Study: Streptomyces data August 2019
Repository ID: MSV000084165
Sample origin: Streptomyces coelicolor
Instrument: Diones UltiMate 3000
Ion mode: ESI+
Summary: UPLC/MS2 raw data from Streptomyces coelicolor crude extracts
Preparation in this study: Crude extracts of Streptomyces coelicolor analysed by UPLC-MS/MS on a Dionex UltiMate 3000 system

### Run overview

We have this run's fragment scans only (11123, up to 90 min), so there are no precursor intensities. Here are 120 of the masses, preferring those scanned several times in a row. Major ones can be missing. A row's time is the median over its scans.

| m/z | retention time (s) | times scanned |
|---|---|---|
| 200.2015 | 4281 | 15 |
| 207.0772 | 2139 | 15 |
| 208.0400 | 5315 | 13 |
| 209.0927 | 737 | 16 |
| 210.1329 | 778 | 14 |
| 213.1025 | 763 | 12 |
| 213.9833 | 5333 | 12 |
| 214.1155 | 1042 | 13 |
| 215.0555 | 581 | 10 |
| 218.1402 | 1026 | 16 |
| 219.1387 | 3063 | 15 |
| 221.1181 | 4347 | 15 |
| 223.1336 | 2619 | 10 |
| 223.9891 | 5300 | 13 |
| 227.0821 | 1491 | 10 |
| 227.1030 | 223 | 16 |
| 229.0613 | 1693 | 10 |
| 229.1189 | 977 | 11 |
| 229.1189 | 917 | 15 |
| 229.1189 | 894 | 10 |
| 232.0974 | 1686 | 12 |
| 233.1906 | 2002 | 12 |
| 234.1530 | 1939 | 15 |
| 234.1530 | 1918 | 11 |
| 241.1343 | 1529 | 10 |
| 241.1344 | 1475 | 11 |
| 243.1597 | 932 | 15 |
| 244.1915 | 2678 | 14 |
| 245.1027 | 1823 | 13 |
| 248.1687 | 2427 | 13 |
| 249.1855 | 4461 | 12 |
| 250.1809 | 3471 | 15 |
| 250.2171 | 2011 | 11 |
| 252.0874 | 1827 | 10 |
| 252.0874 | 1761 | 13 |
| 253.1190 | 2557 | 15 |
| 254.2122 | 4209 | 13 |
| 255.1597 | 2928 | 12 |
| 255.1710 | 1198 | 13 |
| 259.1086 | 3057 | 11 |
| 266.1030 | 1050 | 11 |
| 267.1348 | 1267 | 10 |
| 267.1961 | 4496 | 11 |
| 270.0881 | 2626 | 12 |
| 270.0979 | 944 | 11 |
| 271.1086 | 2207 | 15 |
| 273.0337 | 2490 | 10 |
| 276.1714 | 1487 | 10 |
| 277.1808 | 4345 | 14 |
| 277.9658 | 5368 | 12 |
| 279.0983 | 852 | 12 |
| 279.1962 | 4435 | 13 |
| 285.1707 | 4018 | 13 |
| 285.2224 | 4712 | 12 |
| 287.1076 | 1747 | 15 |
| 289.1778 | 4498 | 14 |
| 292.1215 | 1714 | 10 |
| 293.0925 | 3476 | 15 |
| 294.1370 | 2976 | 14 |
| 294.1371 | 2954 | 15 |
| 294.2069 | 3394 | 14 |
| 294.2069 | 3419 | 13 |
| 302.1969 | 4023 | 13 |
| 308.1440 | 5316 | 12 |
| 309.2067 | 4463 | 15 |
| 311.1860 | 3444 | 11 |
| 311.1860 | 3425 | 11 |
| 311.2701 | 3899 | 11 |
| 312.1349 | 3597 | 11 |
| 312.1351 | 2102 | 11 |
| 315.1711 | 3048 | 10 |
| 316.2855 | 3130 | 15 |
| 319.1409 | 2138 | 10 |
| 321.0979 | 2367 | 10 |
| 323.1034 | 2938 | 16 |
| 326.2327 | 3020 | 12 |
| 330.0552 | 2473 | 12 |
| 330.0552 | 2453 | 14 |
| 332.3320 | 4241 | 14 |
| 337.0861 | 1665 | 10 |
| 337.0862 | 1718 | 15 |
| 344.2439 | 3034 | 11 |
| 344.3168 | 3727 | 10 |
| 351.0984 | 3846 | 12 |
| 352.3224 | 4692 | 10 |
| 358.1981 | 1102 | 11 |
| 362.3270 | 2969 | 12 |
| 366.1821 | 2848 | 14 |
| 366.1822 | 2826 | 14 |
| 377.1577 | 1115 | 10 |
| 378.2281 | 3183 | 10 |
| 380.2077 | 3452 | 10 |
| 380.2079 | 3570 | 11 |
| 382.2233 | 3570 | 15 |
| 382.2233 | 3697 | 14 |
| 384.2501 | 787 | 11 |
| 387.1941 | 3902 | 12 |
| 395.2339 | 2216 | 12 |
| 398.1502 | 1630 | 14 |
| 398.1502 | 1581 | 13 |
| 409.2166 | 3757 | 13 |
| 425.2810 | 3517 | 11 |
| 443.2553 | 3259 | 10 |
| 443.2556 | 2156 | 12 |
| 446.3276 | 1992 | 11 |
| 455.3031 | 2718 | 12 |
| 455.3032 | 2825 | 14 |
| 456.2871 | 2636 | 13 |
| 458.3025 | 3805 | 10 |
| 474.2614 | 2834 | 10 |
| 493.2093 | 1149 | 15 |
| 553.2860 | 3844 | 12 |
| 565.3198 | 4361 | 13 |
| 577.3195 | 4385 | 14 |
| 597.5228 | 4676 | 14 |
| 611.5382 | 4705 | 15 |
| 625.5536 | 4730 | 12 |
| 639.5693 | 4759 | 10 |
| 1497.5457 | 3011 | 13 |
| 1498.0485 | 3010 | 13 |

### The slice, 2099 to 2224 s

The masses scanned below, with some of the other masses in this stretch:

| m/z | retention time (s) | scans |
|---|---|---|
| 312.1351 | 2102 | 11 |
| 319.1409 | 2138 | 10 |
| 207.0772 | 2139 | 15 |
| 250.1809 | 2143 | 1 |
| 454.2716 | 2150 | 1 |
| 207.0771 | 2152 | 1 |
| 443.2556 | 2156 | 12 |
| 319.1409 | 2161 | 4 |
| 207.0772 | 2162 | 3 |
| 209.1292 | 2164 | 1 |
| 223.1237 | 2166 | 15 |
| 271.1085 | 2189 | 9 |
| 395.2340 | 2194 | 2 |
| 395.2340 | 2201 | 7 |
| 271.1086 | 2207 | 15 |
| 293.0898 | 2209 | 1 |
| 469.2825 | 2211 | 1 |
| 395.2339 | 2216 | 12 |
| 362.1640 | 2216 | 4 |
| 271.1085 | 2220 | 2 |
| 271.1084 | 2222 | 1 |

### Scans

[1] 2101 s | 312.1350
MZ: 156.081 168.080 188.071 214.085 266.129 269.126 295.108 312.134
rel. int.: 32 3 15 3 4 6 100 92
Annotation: C17H18N3O3+; most likely C17H17N3O3 as [M+H]+. No structure assigned. Estimated probability 0.83.
Peak assignments: m/z 156.081 C11H10N+; m/z 188.071 C11H10NO2+; m/z 295.108 C17H15N2O3+; m/z 312.134 C17H18N3O3+ precursor

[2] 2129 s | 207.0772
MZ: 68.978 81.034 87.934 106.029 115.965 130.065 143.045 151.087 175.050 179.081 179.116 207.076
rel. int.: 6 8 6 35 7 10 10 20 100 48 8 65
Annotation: Composition C10H11N2O3+; not identified further. Estimated probability 0.99.
Peak assignments: m/z 81.034 C5H5O+; m/z 106.029 C6H4NO+; m/z 130.065 C9H8N+; m/z 143.045 C5H7N2O3+; m/z 151.087 C8H11N2O+; m/z 175.050 C9H7N2O2+; m/z 179.081 C9H11N2O2+; m/z 207.076 C10H11N2O3+ precursor

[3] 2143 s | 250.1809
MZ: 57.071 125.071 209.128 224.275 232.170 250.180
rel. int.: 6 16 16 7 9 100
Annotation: C15H24NO2+; most likely C15H23NO2 as [M+H]+. No structure assigned.

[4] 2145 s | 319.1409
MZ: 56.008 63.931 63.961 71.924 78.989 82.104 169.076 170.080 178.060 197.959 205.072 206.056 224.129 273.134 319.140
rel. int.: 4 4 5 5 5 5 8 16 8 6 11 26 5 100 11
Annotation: C15H19N4O4+; most likely C15H18N4O4 as [M+H]+. No structure assigned. Estimated probability 0.97. Class: Carboxylic acids and derivatives.
Peak assignments: m/z 169.076 C11H9N2+; m/z 170.080 C6H10N4O2+•; m/z 205.072 C9H9N4O2+; m/z 206.056 C9H8N3O3+; m/z 224.129 C12H18NO3+; m/z 273.134 C14H17N4O2+; m/z 319.140 C15H19N4O4+ precursor

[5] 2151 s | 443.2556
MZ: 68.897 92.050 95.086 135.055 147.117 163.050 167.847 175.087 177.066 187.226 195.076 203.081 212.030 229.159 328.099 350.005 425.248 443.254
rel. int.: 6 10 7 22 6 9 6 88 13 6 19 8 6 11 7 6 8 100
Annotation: C25H35N2O5+; most likely C25H34N2O5 as [M+H]+. No structure assigned. Estimated probability 0.84.
Peak assignments: m/z 92.050 C6H6N+; m/z 95.086 C7H11+; m/z 135.055 C7H7N2O+; m/z 147.117 C11H15+; m/z 163.050 C8H7N2O2+; m/z 175.087 C10H11N2O+; m/z 177.066 C9H9N2O2+; m/z 195.076 C9H11N2O3+; m/z 203.081 C11H11N2O2+; m/z 229.159 C16H21O+; m/z 443.254 C25H35N2O5+ precursor

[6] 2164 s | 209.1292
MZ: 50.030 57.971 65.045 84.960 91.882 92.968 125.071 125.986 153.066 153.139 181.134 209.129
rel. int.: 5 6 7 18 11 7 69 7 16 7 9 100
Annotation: Best ion formula, uncertain: C11H17N2O2+. This spectrum alone may not be enough to confirm it. Estimated probability 0.84.
Peak assignments: m/z 125.071 C6H9N2O+; m/z 153.066 C7H9N2O2+; m/z 153.139 C9H17N2+; m/z 181.134 C10H17N2O+; m/z 209.129 C11H17N2O2+ precursor

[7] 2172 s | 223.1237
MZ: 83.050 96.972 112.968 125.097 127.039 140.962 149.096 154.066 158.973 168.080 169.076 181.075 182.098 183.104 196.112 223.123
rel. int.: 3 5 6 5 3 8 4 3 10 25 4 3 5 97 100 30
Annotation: C15H15N2+; most likely C15H14N2 as [M+H]+. No structure assigned. Estimated probability 0.98.
Peak assignments: m/z 168.080 C12H10N+; m/z 183.104 C13H13N+•; m/z 196.112 C14H14N+; m/z 223.123 C15H15N2+ precursor

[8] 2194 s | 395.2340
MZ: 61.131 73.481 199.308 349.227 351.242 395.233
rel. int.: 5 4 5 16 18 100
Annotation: Best ion formula, uncertain: C24H31N2O3+.

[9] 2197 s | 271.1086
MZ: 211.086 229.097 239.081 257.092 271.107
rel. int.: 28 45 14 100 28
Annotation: C15H15N2O3+; most likely C15H14N2O3 as [M+H]+. No structure assigned. Estimated probability 1.00.
Peak assignments: m/z 211.086 C13H11N2O+; m/z 229.097 C13H13N2O2+; m/z 239.081 C14H11N2O2+; m/z 257.092 C14H13N2O3+; m/z 271.107 C15H15N2O3+ precursor
Possible structures for C15H14N2O3 [M+H]+ (probability): 0.14 Sphecoline C, COC(=O)c1cc2c([nH]c3ccccc32)c(C(C)O)n1; 0.04 COC(=O)c1cc2c([nH]c3ccccc32)c(CCO)n1 (in silico); 0.82 none of these

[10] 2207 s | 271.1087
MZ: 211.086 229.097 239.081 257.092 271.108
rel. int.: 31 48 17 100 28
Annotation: C15H15N2O3+; most likely C15H14N2O3 as [M+H]+. No structure assigned. Estimated probability 1.00.
Peak assignments: m/z 211.086 C13H11N2O+; m/z 229.097 C13H13N2O2+; m/z 239.081 C14H11N2O2+; m/z 257.092 C14H13N2O3+; m/z 271.108 C15H15N2O3+ precursor
Possible structures for C15H14N2O3 [M+H]+ (probability): 0.14 Sphecoline C, COC(=O)c1cc2c([nH]c3ccccc32)c(C(C)O)n1; 0.04 COC(=O)c1cc2c([nH]c3ccccc32)c(CCO)n1 (in silico); 0.82 none of these

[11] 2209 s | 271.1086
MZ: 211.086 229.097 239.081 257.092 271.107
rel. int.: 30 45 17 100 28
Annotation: C15H15N2O3+; most likely C15H14N2O3 as [M+H]+. No structure assigned. Estimated probability 1.00.
Peak assignments: m/z 211.086 C13H11N2O+; m/z 229.097 C13H13N2O2+; m/z 239.081 C14H11N2O2+; m/z 257.092 C14H13N2O3+; m/z 271.107 C15H15N2O3+ precursor
Possible structures for C15H14N2O3 [M+H]+ (probability): 0.14 Sphecoline C, COC(=O)c1cc2c([nH]c3ccccc32)c(C(C)O)n1; 0.04 COC(=O)c1cc2c([nH]c3ccccc32)c(CCO)n1 (in silico); 0.82 none of these

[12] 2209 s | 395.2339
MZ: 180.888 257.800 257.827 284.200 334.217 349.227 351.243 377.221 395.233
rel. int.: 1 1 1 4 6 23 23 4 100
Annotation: Composition C24H31N2O3+; not identified further. Estimated probability 0.97.
Peak assignments: m/z 334.217 C23H28NO+; m/z 349.227 C23H29N2O+; m/z 351.243 C23H31N2O+; m/z 395.233 C24H31N2O3+ precursor

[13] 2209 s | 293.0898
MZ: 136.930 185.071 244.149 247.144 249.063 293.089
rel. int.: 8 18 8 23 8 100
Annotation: This mass peaks at the same time as that of scan 9, and together they fit one molecule, C15H14N2O3, as [M+H]+ there and [M+Na]+ here. The ion is then C15H14N2NaO3+.

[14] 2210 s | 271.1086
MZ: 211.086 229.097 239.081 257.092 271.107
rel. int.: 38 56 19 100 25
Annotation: C15H15N2O3+; most likely C15H14N2O3 as [M+H]+. No structure assigned. Estimated probability 1.00.
Peak assignments: m/z 211.086 C13H11N2O+; m/z 229.097 C13H13N2O2+; m/z 239.081 C14H11N2O2+; m/z 257.092 C14H13N2O3+; m/z 271.107 C15H15N2O3+ precursor
Possible structures for C15H14N2O3 [M+H]+ (probability): 0.14 Sphecoline C, COC(=O)c1cc2c([nH]c3ccccc32)c(C(C)O)n1; 0.04 COC(=O)c1cc2c([nH]c3ccccc32)c(CCO)n1 (in silico); 0.82 none of these

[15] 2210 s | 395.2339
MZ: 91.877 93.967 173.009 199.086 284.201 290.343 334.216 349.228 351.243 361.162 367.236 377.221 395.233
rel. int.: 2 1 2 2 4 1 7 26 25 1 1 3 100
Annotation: Composition C24H31N2O3+; not identified further. Estimated probability 0.97.
Peak assignments: m/z 199.086 C12H11N2O+; m/z 284.201 C19H26NO+; m/z 349.228 C23H29N2O+; m/z 351.243 C23H31N2O+; m/z 395.233 C24H31N2O3+ precursor

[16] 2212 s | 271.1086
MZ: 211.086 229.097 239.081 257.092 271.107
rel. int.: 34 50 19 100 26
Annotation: C15H15N2O3+; most likely C15H14N2O3 as [M+H]+. No structure assigned. Estimated probability 1.00.
Peak assignments: m/z 211.086 C13H11N2O+; m/z 229.097 C13H13N2O2+; m/z 239.081 C14H11N2O2+; m/z 257.092 C14H13N2O3+; m/z 271.107 C15H15N2O3+ precursor
Possible structures for C15H14N2O3 [M+H]+ (probability): 0.14 Sphecoline C, COC(=O)c1cc2c([nH]c3ccccc32)c(C(C)O)n1; 0.04 COC(=O)c1cc2c([nH]c3ccccc32)c(CCO)n1 (in silico); 0.82 none of these

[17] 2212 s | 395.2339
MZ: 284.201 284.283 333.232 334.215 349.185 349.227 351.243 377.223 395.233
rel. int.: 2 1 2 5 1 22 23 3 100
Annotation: Composition C24H31N2O3+; not identified further. Estimated probability 0.97.
Peak assignments: m/z 284.201 C19H26NO+; m/z 333.232 C23H29N2+; m/z 349.227 C23H29N2O+; m/z 351.243 C23H31N2O+; m/z 377.223 C24H29N2O2+; m/z 395.233 C24H31N2O3+ precursor

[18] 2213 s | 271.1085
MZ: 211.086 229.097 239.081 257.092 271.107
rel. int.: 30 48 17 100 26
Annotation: C15H15N2O3+; most likely C15H14N2O3 as [M+H]+. No structure assigned. Estimated probability 1.00.
Peak assignments: m/z 211.086 C13H11N2O+; m/z 229.097 C13H13N2O2+; m/z 239.081 C14H11N2O2+; m/z 257.092 C14H13N2O3+; m/z 271.107 C15H15N2O3+ precursor
Possible structures for C15H14N2O3 [M+H]+ (probability): 0.14 Sphecoline C, COC(=O)c1cc2c([nH]c3ccccc32)c(C(C)O)n1; 0.04 COC(=O)c1cc2c([nH]c3ccccc32)c(CCO)n1 (in silico); 0.82 none of these

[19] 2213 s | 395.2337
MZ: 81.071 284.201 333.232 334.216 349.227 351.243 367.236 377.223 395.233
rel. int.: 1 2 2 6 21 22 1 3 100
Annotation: Composition C24H31N2O3+; not identified further. Estimated probability 0.97.
Peak assignments: m/z 284.201 C19H26NO+; m/z 334.216 C23H28NO+; m/z 351.243 C23H31N2O+; m/z 377.223 C24H29N2O2+; m/z 395.233 C24H31N2O3+ precursor

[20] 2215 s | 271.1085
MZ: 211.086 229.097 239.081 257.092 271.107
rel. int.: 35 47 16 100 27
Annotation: C15H15N2O3+; most likely C15H14N2O3 as [M+H]+. No structure assigned. Estimated probability 1.00.
Peak assignments: m/z 211.086 C13H11N2O+; m/z 229.097 C13H13N2O2+; m/z 239.081 C14H11N2O2+; m/z 257.092 C14H13N2O3+; m/z 271.107 C15H15N2O3+ precursor
Possible structures for C15H14N2O3 [M+H]+ (probability): 0.14 Sphecoline C, COC(=O)c1cc2c([nH]c3ccccc32)c(C(C)O)n1; 0.04 COC(=O)c1cc2c([nH]c3ccccc32)c(CCO)n1 (in silico); 0.82 none of these

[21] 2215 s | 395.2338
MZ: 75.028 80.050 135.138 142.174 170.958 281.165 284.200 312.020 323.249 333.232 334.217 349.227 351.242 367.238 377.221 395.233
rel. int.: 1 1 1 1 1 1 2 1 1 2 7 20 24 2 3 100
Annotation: Composition C24H31N2O3+; not identified further. Estimated probability 0.97.
Peak assignments: m/z 80.050 C5H6N+; m/z 323.249 C22H31N2+; m/z 334.217 C23H28NO+; m/z 349.227 C23H29N2O+; m/z 351.242 C23H31N2O+; m/z 367.238 C23H31N2O2+; m/z 395.233 C24H31N2O3+ precursor

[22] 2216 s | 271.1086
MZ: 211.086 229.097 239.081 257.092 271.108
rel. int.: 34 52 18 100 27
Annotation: C15H15N2O3+; most likely C15H14N2O3 as [M+H]+. No structure assigned. Estimated probability 1.00.
Peak assignments: m/z 211.086 C13H11N2O+; m/z 229.097 C13H13N2O2+; m/z 239.081 C14H11N2O2+; m/z 257.092 C14H13N2O3+; m/z 271.108 C15H15N2O3+ precursor
Possible structures for C15H14N2O3 [M+H]+ (probability): 0.14 Sphecoline C, COC(=O)c1cc2c([nH]c3ccccc32)c(C(C)O)n1; 0.04 COC(=O)c1cc2c([nH]c3ccccc32)c(CCO)n1 (in silico); 0.82 none of these

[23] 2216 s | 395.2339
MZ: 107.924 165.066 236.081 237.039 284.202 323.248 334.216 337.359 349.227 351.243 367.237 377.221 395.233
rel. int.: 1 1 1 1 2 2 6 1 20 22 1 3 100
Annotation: Composition C24H31N2O3+; not identified further. Estimated probability 0.97.
Peak assignments: m/z 323.248 C22H31N2+; m/z 349.227 C23H29N2O+; m/z 351.243 C23H31N2O+; m/z 395.233 C24H31N2O3+ precursor

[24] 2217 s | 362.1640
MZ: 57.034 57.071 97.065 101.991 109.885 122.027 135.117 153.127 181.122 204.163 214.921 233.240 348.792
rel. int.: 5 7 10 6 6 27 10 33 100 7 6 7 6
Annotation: Small ions: 135.117 C10H15+, 97.065 C6H9O+.

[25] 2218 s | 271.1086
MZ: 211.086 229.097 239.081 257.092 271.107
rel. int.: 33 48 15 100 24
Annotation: C15H15N2O3+; most likely C15H14N2O3 as [M+H]+. No structure assigned. Estimated probability 1.00.
Peak assignments: m/z 211.086 C13H11N2O+; m/z 229.097 C13H13N2O2+; m/z 239.081 C14H11N2O2+; m/z 257.092 C14H13N2O3+; m/z 271.107 C15H15N2O3+ precursor
Possible structures for C15H14N2O3 [M+H]+ (probability): 0.14 Sphecoline C, COC(=O)c1cc2c([nH]c3ccccc32)c(C(C)O)n1; 0.04 COC(=O)c1cc2c([nH]c3ccccc32)c(CCO)n1 (in silico); 0.82 none of these

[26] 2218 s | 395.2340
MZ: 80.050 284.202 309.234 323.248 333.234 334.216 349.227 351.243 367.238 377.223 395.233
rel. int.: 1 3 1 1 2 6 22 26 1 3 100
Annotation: Composition C24H31N2O3+; not identified further. Estimated probability 0.97.
Peak assignments: m/z 80.050 C5H6N+; m/z 284.202 C19H26NO+; m/z 323.248 C22H31N2+; m/z 333.234 C23H29N2+; m/z 334.216 C23H28NO+; m/z 349.227 C23H29N2O+; m/z 351.243 C23H31N2O+; m/z 367.238 C23H31N2O2+; m/z 377.223 C24H29N2O2+; m/z 395.233 C24H31N2O3+ precursor

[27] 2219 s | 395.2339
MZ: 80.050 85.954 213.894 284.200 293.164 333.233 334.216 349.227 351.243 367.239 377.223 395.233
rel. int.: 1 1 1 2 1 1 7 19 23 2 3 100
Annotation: Composition C24H31N2O3+; not identified further. Estimated probability 0.97.
Peak assignments: m/z 80.050 C5H6N+; m/z 284.200 C19H26NO+; m/z 333.233 C23H29N2+; m/z 334.216 C23H28NO+; m/z 349.227 C23H29N2O+; m/z 351.243 C23H31N2O+; m/z 367.239 C23H31N2O2+; m/z 377.223 C24H29N2O2+; m/z 395.233 C24H31N2O3+ precursor

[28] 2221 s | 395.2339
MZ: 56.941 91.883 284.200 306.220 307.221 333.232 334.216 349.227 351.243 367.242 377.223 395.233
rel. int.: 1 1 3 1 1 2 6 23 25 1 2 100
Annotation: Composition C24H31N2O3+; not identified further. Estimated probability 0.97.
Peak assignments: m/z 334.216 C23H28NO+; m/z 349.227 C23H29N2O+; m/z 351.243 C23H31N2O+; m/z 377.223 C24H29N2O2+; m/z 395.233 C24H31N2O3+ precursor

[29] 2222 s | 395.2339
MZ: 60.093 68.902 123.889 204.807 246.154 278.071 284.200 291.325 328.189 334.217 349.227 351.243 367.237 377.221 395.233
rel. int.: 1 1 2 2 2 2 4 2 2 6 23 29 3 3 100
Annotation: Composition C24H31N2O3+; not identified further. Estimated probability 0.97.
Peak assignments: m/z 284.200 C19H26NO+; m/z 334.217 C23H28NO+; m/z 351.243 C23H31N2O+; m/z 395.233 C24H31N2O3+ precursor

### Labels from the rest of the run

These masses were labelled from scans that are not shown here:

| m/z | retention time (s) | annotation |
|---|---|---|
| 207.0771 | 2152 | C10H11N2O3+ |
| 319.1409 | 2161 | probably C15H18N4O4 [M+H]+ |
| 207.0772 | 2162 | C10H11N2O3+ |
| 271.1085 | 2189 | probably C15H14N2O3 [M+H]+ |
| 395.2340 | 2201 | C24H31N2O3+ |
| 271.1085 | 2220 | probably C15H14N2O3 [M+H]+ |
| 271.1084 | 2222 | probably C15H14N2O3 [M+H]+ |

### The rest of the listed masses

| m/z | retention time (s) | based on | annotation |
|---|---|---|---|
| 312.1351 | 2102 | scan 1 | probably C17H17N3O3 [M+H]+ |
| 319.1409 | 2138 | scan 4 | probably C15H18N4O4 [M+H]+ |
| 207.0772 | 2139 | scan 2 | C10H11N2O3+ |
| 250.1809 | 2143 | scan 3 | probably C15H23NO2 [M+H]+ |
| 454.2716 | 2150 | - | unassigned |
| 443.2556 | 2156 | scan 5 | probably C25H34N2O5 [M+H]+ |
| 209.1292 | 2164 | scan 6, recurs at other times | tentatively C11H17N2O2+ (perhaps background, or a peak's tail) |
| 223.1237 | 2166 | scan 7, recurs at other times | probably C15H14N2 [M+H]+ (perhaps background, or a peak's tail) |
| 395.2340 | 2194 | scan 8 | tentatively C24H31N2O3+ |
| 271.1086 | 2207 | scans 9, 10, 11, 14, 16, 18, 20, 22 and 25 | probably C15H14N2O3 [M+H]+ |
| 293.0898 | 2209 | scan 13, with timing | probably [M+Na]+ of the molecule that gives 271.1086 (C15H14N2O3) |
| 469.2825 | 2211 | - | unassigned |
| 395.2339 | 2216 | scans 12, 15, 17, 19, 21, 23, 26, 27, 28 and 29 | C24H31N2O3+ |
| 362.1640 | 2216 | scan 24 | unassigned |

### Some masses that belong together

- At 2207 s, 2 masses probably come from one molecule, C15H14N2O3: 271.1086 [M+H]+ and 293.0898 [M+Na]+.